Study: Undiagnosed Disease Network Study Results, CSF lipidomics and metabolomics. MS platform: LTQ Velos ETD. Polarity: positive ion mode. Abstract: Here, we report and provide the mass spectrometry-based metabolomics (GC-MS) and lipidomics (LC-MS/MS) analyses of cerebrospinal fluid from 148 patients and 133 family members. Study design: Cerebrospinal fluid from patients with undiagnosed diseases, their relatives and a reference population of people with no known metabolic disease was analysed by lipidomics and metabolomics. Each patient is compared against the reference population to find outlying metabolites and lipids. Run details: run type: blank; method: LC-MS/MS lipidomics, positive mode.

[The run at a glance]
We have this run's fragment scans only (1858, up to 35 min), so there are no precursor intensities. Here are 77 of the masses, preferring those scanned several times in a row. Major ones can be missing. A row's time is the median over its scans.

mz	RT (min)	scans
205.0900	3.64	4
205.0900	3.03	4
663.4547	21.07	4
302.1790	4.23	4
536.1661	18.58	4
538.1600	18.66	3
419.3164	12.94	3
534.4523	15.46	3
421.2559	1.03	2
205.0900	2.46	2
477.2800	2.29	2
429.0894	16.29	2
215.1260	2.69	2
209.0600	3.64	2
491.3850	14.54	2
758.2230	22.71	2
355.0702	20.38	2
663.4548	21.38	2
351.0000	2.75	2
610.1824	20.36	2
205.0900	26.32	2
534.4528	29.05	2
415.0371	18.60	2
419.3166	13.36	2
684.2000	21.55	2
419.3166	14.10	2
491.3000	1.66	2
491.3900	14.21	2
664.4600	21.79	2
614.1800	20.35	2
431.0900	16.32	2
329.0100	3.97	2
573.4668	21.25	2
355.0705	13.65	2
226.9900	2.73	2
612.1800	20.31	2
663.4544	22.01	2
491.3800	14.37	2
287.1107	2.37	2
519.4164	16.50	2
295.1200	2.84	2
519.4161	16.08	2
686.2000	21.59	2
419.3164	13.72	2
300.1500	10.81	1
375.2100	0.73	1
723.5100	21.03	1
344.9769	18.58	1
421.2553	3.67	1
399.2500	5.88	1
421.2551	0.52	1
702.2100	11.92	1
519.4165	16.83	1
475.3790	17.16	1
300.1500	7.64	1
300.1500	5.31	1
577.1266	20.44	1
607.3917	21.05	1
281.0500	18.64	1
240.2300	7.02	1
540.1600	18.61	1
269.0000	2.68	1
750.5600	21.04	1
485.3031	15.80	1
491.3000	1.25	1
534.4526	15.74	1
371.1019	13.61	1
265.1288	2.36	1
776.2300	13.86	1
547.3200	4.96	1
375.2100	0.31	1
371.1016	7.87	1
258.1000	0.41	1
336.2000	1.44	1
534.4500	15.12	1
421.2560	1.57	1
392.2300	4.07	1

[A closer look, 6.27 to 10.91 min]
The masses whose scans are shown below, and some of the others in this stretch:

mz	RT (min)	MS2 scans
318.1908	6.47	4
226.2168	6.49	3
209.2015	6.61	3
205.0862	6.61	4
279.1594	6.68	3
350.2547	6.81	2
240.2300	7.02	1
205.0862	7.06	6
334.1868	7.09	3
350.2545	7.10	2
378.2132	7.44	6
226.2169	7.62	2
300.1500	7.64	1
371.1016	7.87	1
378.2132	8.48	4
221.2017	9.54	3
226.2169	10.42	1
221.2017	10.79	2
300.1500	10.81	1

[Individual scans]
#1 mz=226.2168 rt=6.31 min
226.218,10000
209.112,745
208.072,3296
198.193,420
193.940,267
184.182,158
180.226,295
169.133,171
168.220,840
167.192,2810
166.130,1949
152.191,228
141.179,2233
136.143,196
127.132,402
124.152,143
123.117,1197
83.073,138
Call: Tentative composition C14H28NO+. A better scan would help confirm this.

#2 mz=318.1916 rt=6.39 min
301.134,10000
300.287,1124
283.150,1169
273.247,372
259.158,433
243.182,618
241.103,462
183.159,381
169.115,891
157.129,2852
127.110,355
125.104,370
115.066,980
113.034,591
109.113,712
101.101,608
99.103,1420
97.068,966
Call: The ion is C15H28NO6+. A better scan would help confirm this. Much of the strong signal is not assigned to this ion.

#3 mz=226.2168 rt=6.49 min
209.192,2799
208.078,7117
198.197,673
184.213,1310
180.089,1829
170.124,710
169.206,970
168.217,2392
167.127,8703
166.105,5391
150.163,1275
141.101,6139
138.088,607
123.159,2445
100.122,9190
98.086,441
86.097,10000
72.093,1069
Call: Tentative composition C14H28NO+.

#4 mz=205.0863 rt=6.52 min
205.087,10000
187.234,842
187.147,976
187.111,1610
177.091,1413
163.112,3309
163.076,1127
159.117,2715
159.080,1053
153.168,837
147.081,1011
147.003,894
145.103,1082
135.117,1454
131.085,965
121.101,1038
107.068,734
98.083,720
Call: Tentative composition C12H13O3+. A better scan would help confirm this.

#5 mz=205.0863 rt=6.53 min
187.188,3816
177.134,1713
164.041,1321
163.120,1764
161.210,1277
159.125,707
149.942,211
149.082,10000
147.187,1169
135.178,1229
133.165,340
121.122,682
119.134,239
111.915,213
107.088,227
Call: Tentative composition C12H13O3+. A better scan would help confirm this. Much of the strong signal is not assigned to this ion.

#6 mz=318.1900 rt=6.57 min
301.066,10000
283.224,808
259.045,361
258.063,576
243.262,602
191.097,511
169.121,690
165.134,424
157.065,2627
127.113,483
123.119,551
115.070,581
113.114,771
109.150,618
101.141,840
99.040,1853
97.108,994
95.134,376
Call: The ion is C15H28NO6+. A better scan would help confirm this. Much of the strong signal is not assigned to this ion.

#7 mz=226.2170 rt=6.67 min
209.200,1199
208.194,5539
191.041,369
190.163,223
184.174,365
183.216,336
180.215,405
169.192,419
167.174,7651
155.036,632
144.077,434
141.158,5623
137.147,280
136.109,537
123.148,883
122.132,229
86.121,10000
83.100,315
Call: Tentative composition C14H28NO+. A better scan would help confirm this. Much of the strong signal is not assigned to this ion.

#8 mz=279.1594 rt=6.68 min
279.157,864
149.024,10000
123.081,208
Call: Tentatively Dibutyl phthalate, CCCCOC(=O)c1ccccc1C(=O)OCCCC or a related isomer (C16H22O4, [M+H]+). Estimated probability 0.66. Likely class: Benzene and substituted derivatives.
Fragment ions: 279.157 precursor; 149.024 C8H5O3+

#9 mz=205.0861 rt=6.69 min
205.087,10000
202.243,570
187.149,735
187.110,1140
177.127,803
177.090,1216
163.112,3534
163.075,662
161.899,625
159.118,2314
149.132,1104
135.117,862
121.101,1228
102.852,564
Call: Tentative composition C12H13O3+. A better scan would help confirm this.

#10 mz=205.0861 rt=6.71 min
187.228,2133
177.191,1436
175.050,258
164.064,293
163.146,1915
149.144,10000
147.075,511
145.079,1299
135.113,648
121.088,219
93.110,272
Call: Tentative composition C12H13O3+. A better scan would help confirm this. Much of the strong signal is not assigned to this ion.

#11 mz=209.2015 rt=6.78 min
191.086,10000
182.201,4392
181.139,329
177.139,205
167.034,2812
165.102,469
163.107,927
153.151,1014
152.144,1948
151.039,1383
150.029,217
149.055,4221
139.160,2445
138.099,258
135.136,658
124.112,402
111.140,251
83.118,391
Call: Likely siloxane background ion. A better scan would help confirm this. Estimated probability 0.88.

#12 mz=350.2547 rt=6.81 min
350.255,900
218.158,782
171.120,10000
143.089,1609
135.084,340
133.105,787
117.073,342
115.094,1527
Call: Tentative formulas, best first: C18H40NOS2+ 0.13. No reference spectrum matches.

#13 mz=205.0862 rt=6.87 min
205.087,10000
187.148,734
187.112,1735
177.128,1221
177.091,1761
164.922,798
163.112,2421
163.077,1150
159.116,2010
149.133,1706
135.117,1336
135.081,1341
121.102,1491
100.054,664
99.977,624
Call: Tentative composition C12H13O3+. A better scan would help confirm this.

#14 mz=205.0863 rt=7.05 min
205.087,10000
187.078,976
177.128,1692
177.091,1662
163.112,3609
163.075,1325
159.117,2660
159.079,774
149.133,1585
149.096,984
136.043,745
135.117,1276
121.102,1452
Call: Tentative composition C12H13O3+. A better scan would help confirm this.

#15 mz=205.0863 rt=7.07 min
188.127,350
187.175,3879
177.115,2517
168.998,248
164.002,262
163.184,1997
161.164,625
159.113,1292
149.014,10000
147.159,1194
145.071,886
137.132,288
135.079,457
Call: Tentative composition C12H13O3+. A better scan would help confirm this. Much of the strong signal is not assigned to this ion.

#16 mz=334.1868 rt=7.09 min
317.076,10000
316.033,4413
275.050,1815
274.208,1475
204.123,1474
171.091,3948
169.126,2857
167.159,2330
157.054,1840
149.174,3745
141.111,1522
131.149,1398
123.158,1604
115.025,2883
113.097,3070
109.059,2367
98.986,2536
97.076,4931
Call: Tentative composition C15H28NO7+. A better scan would help confirm this. Much of the strong signal is not assigned to this ion.

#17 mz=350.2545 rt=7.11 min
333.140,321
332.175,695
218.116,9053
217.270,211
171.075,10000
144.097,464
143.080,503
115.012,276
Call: No confident formula. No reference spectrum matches.

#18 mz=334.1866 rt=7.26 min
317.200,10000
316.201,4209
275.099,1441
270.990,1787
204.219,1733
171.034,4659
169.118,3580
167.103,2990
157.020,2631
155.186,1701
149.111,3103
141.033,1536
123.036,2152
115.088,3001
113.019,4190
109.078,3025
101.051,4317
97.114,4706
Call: Tentative composition C15H28NO7+. A better scan would help confirm this. Much of the strong signal is not assigned to this ion.

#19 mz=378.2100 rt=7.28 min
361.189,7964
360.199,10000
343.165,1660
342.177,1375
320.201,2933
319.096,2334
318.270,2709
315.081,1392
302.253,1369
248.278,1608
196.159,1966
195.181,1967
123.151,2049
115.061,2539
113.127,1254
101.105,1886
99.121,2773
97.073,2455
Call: Mass differences fit H2O to 360.199. No confident formula. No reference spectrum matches.

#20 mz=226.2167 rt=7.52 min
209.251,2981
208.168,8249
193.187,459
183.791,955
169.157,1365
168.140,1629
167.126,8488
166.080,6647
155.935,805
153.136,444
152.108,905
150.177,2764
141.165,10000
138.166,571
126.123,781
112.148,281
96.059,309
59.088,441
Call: Tentative composition C14H28NO+.

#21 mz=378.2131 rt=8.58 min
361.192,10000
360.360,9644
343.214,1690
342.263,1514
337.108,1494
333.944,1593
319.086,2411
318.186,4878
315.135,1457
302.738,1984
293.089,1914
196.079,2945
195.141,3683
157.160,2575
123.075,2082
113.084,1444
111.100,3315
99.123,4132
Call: Small ions: 157.160 C10H21O+. No confident formula. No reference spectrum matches.

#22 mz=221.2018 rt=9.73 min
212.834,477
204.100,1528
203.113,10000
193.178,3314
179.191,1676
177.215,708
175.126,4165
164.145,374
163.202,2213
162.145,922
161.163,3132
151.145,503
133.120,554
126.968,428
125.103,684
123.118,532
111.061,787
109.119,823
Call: Mass differences fit C2H2O to 179.191. Small ions: 123.118 C9H15+. No confident formula. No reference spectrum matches.

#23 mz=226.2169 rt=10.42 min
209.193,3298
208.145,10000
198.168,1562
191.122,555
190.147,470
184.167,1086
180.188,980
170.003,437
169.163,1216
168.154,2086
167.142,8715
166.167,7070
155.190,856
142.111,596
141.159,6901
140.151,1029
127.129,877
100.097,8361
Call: Tentative composition C14H28NO+.

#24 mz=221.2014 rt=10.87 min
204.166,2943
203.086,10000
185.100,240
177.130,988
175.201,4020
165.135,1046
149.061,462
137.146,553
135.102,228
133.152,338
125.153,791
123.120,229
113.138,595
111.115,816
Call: Tentative composition C14H25N2+. A better scan would help confirm this.

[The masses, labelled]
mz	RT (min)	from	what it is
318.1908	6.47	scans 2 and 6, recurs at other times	probably C15H28NO6+ (the spectrum may be mixed) (perhaps background, or a peak's tail)
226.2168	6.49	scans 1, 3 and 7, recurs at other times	tentatively C14H28NO+ (perhaps background, or a peak's tail)
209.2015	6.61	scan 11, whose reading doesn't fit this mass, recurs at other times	unknown (perhaps background, or a peak's tail)
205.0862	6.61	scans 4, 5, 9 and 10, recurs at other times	tentatively C12H13O3+ (perhaps background, or a peak's tail)
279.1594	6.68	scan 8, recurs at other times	tentatively Dibutyl phthalate or an isomer, C16H22O4 [M+H]+, usually a lab contaminant (perhaps background, or a peak's tail)
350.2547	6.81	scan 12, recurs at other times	unknown (perhaps background, or a peak's tail)
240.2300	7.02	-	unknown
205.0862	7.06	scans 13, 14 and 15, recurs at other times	tentatively C12H13O3+ (perhaps background, or a peak's tail)
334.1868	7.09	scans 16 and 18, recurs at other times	tentatively C15H28NO7+ (the spectrum may be mixed) (perhaps background, or a peak's tail)
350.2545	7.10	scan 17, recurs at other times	unknown (perhaps background, or a peak's tail)
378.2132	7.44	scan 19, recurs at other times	unknown (perhaps background, or a peak's tail)
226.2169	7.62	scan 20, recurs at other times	tentatively C14H28NO+ (perhaps background, or a peak's tail)
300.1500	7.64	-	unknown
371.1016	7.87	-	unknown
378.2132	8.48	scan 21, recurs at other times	unknown (perhaps background, or a peak's tail)
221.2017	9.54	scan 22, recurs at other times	unknown (perhaps background, or a peak's tail)
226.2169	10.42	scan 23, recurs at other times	tentatively C14H28NO+ (perhaps background, or a peak's tail)
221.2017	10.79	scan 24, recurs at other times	tentatively C14H25N2+ (perhaps background, or a peak's tail)
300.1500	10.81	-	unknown